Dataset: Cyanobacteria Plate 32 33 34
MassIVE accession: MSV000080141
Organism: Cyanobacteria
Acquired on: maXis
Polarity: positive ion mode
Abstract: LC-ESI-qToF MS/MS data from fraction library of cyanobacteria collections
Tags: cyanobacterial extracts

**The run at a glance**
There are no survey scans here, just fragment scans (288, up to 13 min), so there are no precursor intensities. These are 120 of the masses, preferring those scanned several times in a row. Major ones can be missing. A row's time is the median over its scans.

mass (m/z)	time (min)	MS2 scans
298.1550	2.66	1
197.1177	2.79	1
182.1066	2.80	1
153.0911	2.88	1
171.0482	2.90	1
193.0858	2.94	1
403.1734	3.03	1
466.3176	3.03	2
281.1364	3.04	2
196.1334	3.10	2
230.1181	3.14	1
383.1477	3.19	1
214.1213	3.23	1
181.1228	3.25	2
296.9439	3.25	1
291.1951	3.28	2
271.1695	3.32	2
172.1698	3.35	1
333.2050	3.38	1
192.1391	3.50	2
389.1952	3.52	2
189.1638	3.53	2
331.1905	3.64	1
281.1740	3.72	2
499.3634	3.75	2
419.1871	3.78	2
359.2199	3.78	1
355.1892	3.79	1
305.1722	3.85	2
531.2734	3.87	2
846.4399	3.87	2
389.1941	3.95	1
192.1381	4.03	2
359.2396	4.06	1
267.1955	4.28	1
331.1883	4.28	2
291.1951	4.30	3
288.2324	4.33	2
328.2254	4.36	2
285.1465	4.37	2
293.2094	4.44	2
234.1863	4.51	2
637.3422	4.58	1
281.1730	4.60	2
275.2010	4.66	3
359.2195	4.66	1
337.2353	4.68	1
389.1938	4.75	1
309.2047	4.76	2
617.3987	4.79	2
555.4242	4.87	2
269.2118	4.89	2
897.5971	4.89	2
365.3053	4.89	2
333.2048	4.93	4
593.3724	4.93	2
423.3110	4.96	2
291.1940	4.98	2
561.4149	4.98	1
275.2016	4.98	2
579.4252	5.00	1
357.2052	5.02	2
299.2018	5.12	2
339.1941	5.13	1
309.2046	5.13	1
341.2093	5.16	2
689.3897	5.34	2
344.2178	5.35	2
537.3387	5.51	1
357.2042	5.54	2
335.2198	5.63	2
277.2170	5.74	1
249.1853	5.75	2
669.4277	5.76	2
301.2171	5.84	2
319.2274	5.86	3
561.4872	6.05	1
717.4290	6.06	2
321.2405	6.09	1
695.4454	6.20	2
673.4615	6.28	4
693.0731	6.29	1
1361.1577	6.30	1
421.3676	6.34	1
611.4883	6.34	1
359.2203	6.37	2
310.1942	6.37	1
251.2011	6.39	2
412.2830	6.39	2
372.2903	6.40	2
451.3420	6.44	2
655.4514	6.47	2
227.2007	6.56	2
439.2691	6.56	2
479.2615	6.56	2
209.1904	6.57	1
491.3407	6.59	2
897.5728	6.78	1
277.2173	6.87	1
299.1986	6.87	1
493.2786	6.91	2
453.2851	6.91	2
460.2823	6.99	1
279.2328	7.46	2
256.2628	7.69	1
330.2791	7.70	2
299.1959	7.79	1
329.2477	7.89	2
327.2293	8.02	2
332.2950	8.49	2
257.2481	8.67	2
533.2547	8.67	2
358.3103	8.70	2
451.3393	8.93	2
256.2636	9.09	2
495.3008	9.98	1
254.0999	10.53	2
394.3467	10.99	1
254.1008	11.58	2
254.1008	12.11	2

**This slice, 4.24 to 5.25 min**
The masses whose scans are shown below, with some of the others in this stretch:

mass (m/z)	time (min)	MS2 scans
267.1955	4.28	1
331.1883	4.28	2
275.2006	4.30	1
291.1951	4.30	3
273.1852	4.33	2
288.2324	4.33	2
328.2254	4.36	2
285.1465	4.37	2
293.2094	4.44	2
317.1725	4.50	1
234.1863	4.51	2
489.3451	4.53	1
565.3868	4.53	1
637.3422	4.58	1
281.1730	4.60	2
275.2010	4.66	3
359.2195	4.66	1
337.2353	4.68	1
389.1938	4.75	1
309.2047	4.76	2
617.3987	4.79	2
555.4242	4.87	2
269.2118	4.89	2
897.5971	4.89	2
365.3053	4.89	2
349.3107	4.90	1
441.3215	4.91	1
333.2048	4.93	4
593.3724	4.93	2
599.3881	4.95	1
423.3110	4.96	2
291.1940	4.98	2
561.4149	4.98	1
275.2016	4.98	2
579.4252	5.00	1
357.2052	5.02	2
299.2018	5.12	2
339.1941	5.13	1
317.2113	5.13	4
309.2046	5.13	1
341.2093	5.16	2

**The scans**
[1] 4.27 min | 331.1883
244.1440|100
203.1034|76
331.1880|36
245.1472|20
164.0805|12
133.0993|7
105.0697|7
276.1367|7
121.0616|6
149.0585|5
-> C18H28NaO4+; most likely C18H28O4 as [M+Na]+. No structure assigned.
Peaks: m/z 331.1880 C18H28NaO4+ (precursor); m/z 203.1034 C11H16NaO2+; m/z 149.0585 C9H9O2+; m/z 121.0616 C6H10NaO+; m/z 105.0697 C8H9+

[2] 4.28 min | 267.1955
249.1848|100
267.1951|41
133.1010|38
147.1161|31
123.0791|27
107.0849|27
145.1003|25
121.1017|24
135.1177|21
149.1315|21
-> The ion is C16H27O3+.
Possible structures for C16H26O3 [M+H]+ (probability): 5-Butyl-2-furanoctanoic acid, CCCCc1ccc(CCCCCCCC(=O)O)o1 (0.07); 3,4-Dimethyl-5-propyl-2-furanheptanoic acid, CCCc1oc(CCCCCCC(=O)O)c(C)c1C (0.05); none of these (0.88)
Peaks: m/z 267.1951 C16H27O3+ (precursor); m/z 249.1848 C16H25O2+ (H2O lost); m/z 149.1315 C11H17+; m/z 147.1161 C11H15+; m/z 145.1003 C11H13+; m/z 135.1177 C10H15+; m/z 133.1010 C10H13+; m/z 121.1017 C9H13+; m/z 107.0849 C8H11+

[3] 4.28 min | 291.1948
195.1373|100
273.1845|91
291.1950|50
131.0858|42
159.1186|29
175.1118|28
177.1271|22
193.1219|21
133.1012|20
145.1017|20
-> The ion is C18H27O3+.
Peaks: m/z 291.1950 C18H27O3+ (precursor); m/z 273.1845 C18H25O2+ (H2O lost); m/z 195.1373 C12H19O2+ (C6H8O lost); m/z 193.1219 C12H17O2+ (C6H10O lost); m/z 177.1271 C12H17O+; m/z 175.1118 C12H15O+; m/z 145.1017 C11H13+; m/z 133.1012 C10H13+; m/z 131.0858 C10H11+

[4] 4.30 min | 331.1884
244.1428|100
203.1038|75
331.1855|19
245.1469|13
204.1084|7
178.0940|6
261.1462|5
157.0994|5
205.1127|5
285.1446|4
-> C18H28NaO4+; most likely C18H28O4 as [M+Na]+. No structure assigned.
Peaks: m/z 331.1855 C18H28NaO4+ (precursor); m/z 261.1462 C14H22NaO3+ (C4H6O lost); m/z 244.1428 C14H21NaO2+•; m/z 203.1038 C11H16NaO2+

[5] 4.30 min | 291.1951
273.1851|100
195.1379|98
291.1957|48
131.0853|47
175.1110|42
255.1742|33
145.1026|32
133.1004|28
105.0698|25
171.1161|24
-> The ion is C18H27O3+.
Peaks: m/z 291.1957 C18H27O3+ (precursor); m/z 273.1851 C18H25O2+ (H2O lost); m/z 255.1742 C18H23O+ (2 H2O lost); m/z 195.1379 C12H19O2+ (C6H8O lost); m/z 175.1110 C12H15O+; m/z 171.1161 C13H15+; m/z 133.1004 C10H13+; m/z 131.0853 C10H11+; m/z 105.0698 C8H9+

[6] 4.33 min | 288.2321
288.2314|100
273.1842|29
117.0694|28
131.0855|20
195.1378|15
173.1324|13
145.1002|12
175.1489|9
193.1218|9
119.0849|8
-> The ion is C19H30NO+.

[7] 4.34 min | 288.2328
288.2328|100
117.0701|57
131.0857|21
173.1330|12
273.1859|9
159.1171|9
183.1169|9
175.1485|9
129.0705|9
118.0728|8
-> The ion is C19H30NO+.
Peaks: m/z 288.2328 C19H30NO+ (precursor); m/z 175.1485 C13H19+; m/z 173.1330 C13H17+; m/z 159.1171 C12H15+; m/z 131.0857 C10H11+; m/z 129.0705 C10H9+; m/z 117.0701 C9H9+

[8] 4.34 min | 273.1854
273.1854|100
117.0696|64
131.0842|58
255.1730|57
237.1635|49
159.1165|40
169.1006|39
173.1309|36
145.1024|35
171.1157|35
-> The ion is C18H25O2+.
Peaks: m/z 273.1854 C18H25O2+ (precursor); m/z 255.1730 C18H23O+ (H2O lost); m/z 237.1635 C18H21+ (2 H2O lost); m/z 171.1157 C13H15+; m/z 169.1006 C13H13+; m/z 159.1165 C12H15+; m/z 117.0696 C9H9+

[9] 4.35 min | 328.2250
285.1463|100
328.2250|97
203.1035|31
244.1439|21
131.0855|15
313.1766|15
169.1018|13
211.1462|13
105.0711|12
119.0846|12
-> Small ions: 131.0855 C10H11+. No formula scored well. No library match.

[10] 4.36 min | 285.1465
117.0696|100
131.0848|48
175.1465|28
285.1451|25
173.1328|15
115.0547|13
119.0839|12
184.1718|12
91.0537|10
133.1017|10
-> Tentative composition C16H22NaO3+.
Peaks: m/z 285.1451 C16H22NaO3+ (precursor); m/z 173.1328 C13H17+; m/z 133.1017 C10H13+; m/z 131.0848 C10H11+; m/z 117.0696 C9H9+; m/z 115.0547 C9H7+; m/z 91.0537 C7H7+

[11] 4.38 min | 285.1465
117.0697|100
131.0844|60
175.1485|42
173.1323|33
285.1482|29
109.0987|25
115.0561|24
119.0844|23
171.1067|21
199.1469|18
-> Tentative composition C16H22NaO3+.
Peaks: m/z 285.1482 C16H22NaO3+ (precursor); m/z 175.1485 C13H19+; m/z 173.1323 C13H17+; m/z 131.0844 C10H11+; m/z 119.0844 C9H11+; m/z 117.0697 C9H9+

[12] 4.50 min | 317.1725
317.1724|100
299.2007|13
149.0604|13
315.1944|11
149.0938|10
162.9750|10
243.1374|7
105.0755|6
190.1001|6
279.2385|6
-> The ion is C17H26NaO4+. This ion alone may not settle the call.

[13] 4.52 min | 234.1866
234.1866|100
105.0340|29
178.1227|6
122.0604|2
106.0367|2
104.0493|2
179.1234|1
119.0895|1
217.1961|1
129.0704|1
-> [M+H]+ of C15H23NO; best candidate, uncertain: N,N-dibutylbenzamide, CCCCN(CCCC)C(=O)c1ccccc1. Class: Benzene and substituted derivatives.
Possible structures for C15H23NO [M+H]+ (probability): N,N-dibutylbenzamide, CCCCN(CCCC)C(=O)c1ccccc1 (0.51); none of these (0.49)
Peaks: m/z 234.1866 C15H24NO+ (precursor); m/z 178.1227 C11H16NO+ (C4H8 lost); m/z 122.0604 C7H8NO+; m/z 105.0340 C7H5O+; m/z 104.0493 C7H6N+

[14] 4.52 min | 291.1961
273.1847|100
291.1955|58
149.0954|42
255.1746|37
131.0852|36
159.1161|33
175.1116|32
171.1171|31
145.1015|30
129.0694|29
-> The ion is C18H27O3+.
Possible structures for C18H26O3 [M+H]+ (probability): Ecklonialactone A, CCC1OC(=O)CCCCC=CCC=CC2C1CC1OC12 (0.47); cymatherelactone, CCC1OC(=O)CCCCC=CC2C(CC3OC32)C2CC12 (0.04); none of these (0.49)
Peaks: m/z 291.1955 C18H27O3+ (precursor); m/z 273.1847 C18H25O2+ (H2O lost); m/z 255.1746 C18H23O+ (2 H2O lost); m/z 175.1116 C12H15O+; m/z 171.1171 C13H15+; m/z 159.1161 C12H15+; m/z 149.0954 C10H13O+; m/z 145.1015 C11H13+; m/z 131.0852 C10H11+; m/z 129.0694 C10H9+

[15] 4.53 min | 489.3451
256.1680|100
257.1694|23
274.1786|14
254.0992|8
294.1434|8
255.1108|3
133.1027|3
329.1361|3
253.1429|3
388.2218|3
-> Comes out with scan 13, and together they fit one molecule, C15H23NO, as [M+H]+ there and [2M+Na]+ here. So this ion is probably C30H46N2NaO2+.

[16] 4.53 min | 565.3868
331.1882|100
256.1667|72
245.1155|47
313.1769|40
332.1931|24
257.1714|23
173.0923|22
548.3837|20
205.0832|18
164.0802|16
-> No formula scored well. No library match.

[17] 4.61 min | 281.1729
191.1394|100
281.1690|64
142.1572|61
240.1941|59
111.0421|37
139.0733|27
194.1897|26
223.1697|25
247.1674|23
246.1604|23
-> No formula scored well. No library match.

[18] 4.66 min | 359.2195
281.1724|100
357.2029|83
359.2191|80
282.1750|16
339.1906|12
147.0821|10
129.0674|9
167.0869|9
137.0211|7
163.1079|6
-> Tentative composition C20H32NaO4+. A better scan would help confirm this.

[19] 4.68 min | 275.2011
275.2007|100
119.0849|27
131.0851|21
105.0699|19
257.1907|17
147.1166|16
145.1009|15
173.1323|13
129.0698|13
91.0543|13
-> The ion is C18H27O2+.
Peaks: m/z 275.2007 C18H27O2+ (precursor); m/z 257.1907 C18H25O+ (H2O lost); m/z 173.1323 C13H17+; m/z 147.1166 C11H15+; m/z 145.1009 C11H13+; m/z 131.0851 C10H11+; m/z 129.0698 C10H9+; m/z 119.0849 C9H11+; m/z 105.0699 C8H9+; m/z 91.0543 C7H7+

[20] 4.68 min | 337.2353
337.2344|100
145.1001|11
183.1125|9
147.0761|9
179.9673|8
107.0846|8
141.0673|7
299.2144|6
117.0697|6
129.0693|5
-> Tentative composition C20H33O4+. A better scan would help confirm this.

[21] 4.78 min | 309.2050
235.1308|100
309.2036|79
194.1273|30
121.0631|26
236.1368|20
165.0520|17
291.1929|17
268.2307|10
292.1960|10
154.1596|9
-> C16H30NaO4+; most likely C16H30O4 as [M+Na]+. No structure assigned.
Peaks: m/z 309.2036 C16H30NaO4+ (precursor); m/z 291.1929 C16H28NaO3+ (H2O lost); m/z 235.1308 C12H20NaO3+ (C4H10O lost); m/z 165.0520 C7H10NaO3+; m/z 121.0631 C6H10NaO+

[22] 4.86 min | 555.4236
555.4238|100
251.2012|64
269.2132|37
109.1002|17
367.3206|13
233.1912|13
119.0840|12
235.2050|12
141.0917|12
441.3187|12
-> Small ions: 141.0917 C8H13O2+. No formula scored well. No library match.

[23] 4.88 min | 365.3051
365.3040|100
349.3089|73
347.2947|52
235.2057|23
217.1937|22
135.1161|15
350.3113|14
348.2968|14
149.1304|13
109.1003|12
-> Tentative composition C23H41O3+. A better scan would help confirm this.
Peaks: m/z 365.3040 C23H41O3+ (precursor); m/z 347.2947 C23H39O2+ (H2O lost); m/z 235.2057 C16H27O+; m/z 217.1937 C16H25+; m/z 135.1161 C10H15+; m/z 109.1003 C8H13+

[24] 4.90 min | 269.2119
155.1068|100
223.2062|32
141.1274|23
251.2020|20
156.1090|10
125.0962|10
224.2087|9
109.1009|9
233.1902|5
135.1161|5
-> The ion is C16H29O3+.
Peaks: m/z 251.2020 C16H27O2+ (H2O lost); m/z 233.1902 C16H25O+ (2 H2O lost); m/z 223.2062 C15H27O+ (CH2O2 lost); m/z 155.1068 C9H15O2+; m/z 141.1274 C9H17O+; m/z 135.1161 C10H15+; m/z 125.0962 C8H13O+; m/z 109.1009 C8H13+

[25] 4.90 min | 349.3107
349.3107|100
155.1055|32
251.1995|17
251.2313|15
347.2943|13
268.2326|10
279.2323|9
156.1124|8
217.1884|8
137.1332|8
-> Tentative composition C23H41O2+. This spectrum alone may not be enough to confirm it.
Peaks: m/z 349.3107 C23H41O2+ (precursor); m/z 279.2323 C18H31O2+ (C5H10 lost); m/z 251.1995 C16H27O2+ (C7H14 lost); m/z 155.1055 C9H15O2+; m/z 137.1332 C10H17+

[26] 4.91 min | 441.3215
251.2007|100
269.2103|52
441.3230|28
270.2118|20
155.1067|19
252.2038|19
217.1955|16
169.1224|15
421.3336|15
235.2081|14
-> Tentative composition C25H45O6+.
Peaks: m/z 441.3230 C25H45O6+ (precursor); m/z 269.2103 C16H29O3+; m/z 251.2007 C16H27O2+; m/z 217.1955 C16H25+; m/z 169.1224 C10H17O2+; m/z 155.1067 C9H15O2+

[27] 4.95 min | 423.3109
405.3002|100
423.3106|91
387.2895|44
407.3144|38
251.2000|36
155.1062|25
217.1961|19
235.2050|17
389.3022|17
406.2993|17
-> The ion is C25H43O5+.
Peaks: m/z 423.3106 C25H43O5+ (precursor); m/z 405.3002 C25H41O4+ (H2O lost); m/z 387.2895 C25H39O3+ (2 H2O lost); m/z 251.2000 C16H27O2+; m/z 235.2050 C16H27O+; m/z 217.1961 C16H25+; m/z 155.1062 C9H15O2+

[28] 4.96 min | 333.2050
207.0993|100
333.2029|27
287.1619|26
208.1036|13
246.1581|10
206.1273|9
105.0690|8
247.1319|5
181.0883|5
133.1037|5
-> C18H30NaO4+; most likely C18H30O4 as [M+Na]+. No structure assigned.
Peaks: m/z 333.2029 C18H30NaO4+ (precursor); m/z 287.1619 C16H24NaO3+ (C2H6O lost); m/z 207.0993 C10H16NaO3+; m/z 105.0690 C8H9+

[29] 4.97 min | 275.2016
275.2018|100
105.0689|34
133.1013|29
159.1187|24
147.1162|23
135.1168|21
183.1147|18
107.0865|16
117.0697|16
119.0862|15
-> The ion is C18H27O2+. Class: Fatty Acyls.
Peaks: m/z 275.2018 C18H27O2+ (precursor); m/z 147.1162 C11H15+; m/z 135.1168 C10H15+; m/z 133.1013 C10H13+; m/z 119.0862 C9H11+; m/z 117.0697 C9H9+; m/z 107.0865 C8H11+; m/z 105.0689 C8H9+

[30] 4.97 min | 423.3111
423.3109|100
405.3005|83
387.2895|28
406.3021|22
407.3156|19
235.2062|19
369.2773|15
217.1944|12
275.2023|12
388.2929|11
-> The ion is C25H43O5+.
Peaks: m/z 423.3109 C25H43O5+ (precursor); m/z 405.3005 C25H41O4+ (H2O lost); m/z 387.2895 C25H39O3+ (2 H2O lost); m/z 369.2773 C25H37O2+ (3 H2O lost); m/z 275.2023 C18H27O2+; m/z 235.2062 C16H27O+; m/z 217.1944 C16H25+

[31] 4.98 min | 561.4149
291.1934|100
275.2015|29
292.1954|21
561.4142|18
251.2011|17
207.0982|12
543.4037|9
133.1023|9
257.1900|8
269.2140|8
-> Tentative composition C34H57O6+.
Peaks: m/z 561.4142 C34H57O6+ (precursor); m/z 543.4037 C34H55O5+ (H2O lost); m/z 291.1934 C18H27O3+; m/z 275.2015 C18H27O2+; m/z 257.1900 C18H25O+; m/z 251.2011 C16H27O2+

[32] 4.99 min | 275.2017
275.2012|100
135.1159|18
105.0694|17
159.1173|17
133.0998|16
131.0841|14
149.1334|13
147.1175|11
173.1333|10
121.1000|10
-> The ion is C18H27O2+.
Peaks: m/z 275.2012 C18H27O2+ (precursor); m/z 173.1333 C13H17+; m/z 159.1173 C12H15+; m/z 149.1334 C11H17+; m/z 147.1175 C11H15+; m/z 135.1159 C10H15+; m/z 121.1000 C9H13+; m/z 105.0694 C8H9+

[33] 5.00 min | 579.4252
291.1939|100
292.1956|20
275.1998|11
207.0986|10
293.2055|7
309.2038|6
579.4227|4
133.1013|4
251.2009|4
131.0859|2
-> Tentative composition C34H59O7+. This ion alone may not settle the call.
Peaks: m/z 579.4227 C34H59O7+ (precursor); m/z 309.2038 C18H29O4+; m/z 291.1939 C18H27O3+; m/z 275.1998 C18H27O2+

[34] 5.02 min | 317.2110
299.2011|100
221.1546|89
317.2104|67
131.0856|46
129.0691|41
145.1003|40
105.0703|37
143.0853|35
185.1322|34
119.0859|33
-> The ion is C20H29O3+.
Peaks: m/z 317.2104 C20H29O3+ (precursor); m/z 299.2011 C20H27O2+ (H2O lost); m/z 221.1546 C14H21O2+ (C6H8O lost); m/z 185.1322 C14H17+; m/z 145.1003 C11H13+; m/z 143.0853 C11H11+; m/z 131.0856 C10H11+; m/z 129.0691 C10H9+; m/z 119.0859 C9H11+; m/z 105.0703 C8H9+

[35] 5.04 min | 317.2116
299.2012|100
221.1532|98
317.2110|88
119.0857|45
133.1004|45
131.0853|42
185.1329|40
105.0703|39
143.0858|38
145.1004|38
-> The ion is C20H29O3+.
Peaks: m/z 317.2110 C20H29O3+ (precursor); m/z 299.2012 C20H27O2+ (H2O lost); m/z 221.1532 C14H21O2+ (C6H8O lost); m/z 185.1329 C14H17+; m/z 145.1004 C11H13+; m/z 143.0858 C11H11+; m/z 133.1004 C10H13+; m/z 131.0853 C10H11+; m/z 119.0857 C9H11+; m/z 105.0703 C8H9+

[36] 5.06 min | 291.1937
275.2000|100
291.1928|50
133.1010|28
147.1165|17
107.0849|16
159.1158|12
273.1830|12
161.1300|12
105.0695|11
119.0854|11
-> Tentative composition C18H27O3+. A better scan would help confirm this.
Peaks: m/z 291.1928 C18H27O3+ (precursor); m/z 273.1830 C18H25O2+ (H2O lost); m/z 159.1158 C12H15+; m/z 147.1165 C11H15+; m/z 133.1010 C10H13+; m/z 119.0854 C9H11+; m/z 107.0849 C8H11+; m/z 105.0695 C8H9+

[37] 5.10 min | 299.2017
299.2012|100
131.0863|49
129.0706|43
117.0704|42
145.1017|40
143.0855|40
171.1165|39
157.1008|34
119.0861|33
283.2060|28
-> The ion is C20H27O2+.
Peaks: m/z 299.2012 C20H27O2+ (precursor); m/z 171.1165 C13H15+; m/z 157.1008 C12H13+; m/z 145.1017 C11H13+; m/z 143.0855 C11H11+; m/z 131.0863 C10H11+; m/z 129.0706 C10H9+; m/z 119.0861 C9H11+; m/z 117.0704 C9H9+

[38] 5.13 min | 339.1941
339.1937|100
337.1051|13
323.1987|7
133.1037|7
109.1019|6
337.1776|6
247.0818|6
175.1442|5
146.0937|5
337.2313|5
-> Tentative composition C20H28NaO3+. A better scan would help confirm this.

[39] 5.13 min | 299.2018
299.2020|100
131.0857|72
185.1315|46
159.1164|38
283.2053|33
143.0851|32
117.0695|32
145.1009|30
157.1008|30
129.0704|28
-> The ion is C20H27O2+.
Peaks: m/z 299.2020 C20H27O2+ (precursor); m/z 185.1315 C14H17+; m/z 159.1164 C12H15+; m/z 157.1008 C12H13+; m/z 145.1009 C11H13+; m/z 143.0851 C11H11+; m/z 131.0857 C10H11+; m/z 129.0704 C10H9+; m/z 117.0695 C9H9+

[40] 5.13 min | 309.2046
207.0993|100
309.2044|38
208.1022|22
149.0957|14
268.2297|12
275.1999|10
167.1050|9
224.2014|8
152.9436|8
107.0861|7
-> C16H30NaO4+; most likely C16H30O4 as [M+Na]+. No structure assigned.
Peaks: m/z 309.2044 C16H30NaO4+ (precursor); m/z 207.0993 C10H16NaO3+; m/z 167.1050 C8H16NaO2+; m/z 149.0957 C10H13O+; m/z 107.0861 C8H11+

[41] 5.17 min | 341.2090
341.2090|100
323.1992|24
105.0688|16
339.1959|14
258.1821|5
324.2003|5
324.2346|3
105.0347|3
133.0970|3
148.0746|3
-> Tentative composition C20H30NaO3+. A better scan would help confirm this.
Peaks: m/z 341.2090 C20H30NaO3+ (precursor); m/z 323.1992 C20H28NaO2+ (H2O lost); m/z 105.0688 C8H9+

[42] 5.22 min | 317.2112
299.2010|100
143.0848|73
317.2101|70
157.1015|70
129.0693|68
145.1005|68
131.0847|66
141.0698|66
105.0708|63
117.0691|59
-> The ion is C20H29O3+.
Peaks: m/z 317.2101 C20H29O3+ (precursor); m/z 299.2010 C20H27O2+ (H2O lost); m/z 157.1015 C12H13+; m/z 145.1005 C11H13+; m/z 143.0848 C11H11+; m/z 141.0698 C11H9+; m/z 131.0847 C10H11+; m/z 129.0693 C10H9+; m/z 117.0691 C9H9+; m/z 105.0708 C8H9+

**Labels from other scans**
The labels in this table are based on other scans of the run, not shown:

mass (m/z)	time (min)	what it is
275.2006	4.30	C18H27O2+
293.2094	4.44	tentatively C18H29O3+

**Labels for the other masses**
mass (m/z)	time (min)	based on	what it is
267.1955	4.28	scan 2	C16H27O3+
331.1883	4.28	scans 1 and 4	probably C18H28O4 [M+Na]+
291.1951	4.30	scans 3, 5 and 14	C18H27O3+
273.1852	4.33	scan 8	C18H25O2+
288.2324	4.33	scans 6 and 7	probably C19H30NO+
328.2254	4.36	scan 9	unknown
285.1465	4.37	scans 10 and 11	tentatively C16H22NaO3+
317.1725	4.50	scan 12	probably C17H26NaO4+
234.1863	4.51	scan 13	tentatively N,N-dibutylbenzamide, C15H23NO [M+H]+, usually a lab contaminant
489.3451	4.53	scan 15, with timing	probably [2M+Na]+ of the molecule that gives 234.1863 (tentatively N,N-dibutylbenzamide), usually a lab contaminant
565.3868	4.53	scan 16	unknown
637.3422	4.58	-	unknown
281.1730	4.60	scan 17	unknown
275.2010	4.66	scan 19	C18H27O2+
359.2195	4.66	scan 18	tentatively C20H32NaO4+
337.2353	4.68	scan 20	tentatively C20H33O4+
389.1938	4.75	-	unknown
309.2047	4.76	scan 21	probably C16H30O4 [M+Na]+
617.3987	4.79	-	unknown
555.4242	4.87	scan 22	unknown
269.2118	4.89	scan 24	C16H29O3+
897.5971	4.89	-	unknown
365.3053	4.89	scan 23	tentatively C23H41O3+
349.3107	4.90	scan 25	tentatively C23H41O2+
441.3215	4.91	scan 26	tentatively C25H45O6+
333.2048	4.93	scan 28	probably C18H30O4 [M+Na]+
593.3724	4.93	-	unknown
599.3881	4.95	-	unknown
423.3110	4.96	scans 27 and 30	C25H43O5+
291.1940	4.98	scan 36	tentatively C18H27O3+
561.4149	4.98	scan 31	tentatively C34H57O6+
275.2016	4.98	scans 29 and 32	C18H27O2+
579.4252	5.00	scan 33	tentatively C34H59O7+
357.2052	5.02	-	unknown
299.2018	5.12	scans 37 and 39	C20H27O2+
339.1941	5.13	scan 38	tentatively C20H28NaO3+
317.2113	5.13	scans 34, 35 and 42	C20H29O3+
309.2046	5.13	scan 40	probably C16H30O4 [M+Na]+
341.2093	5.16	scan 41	tentatively C20H30NaO3+

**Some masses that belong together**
- At 4.51 min, 2 masses probably come from one molecule, tentatively N,N-dibutylbenzamide (C15H23NO), usually a lab contaminant: 234.1863 [M+H]+ and 489.3451 [2M+Na]+.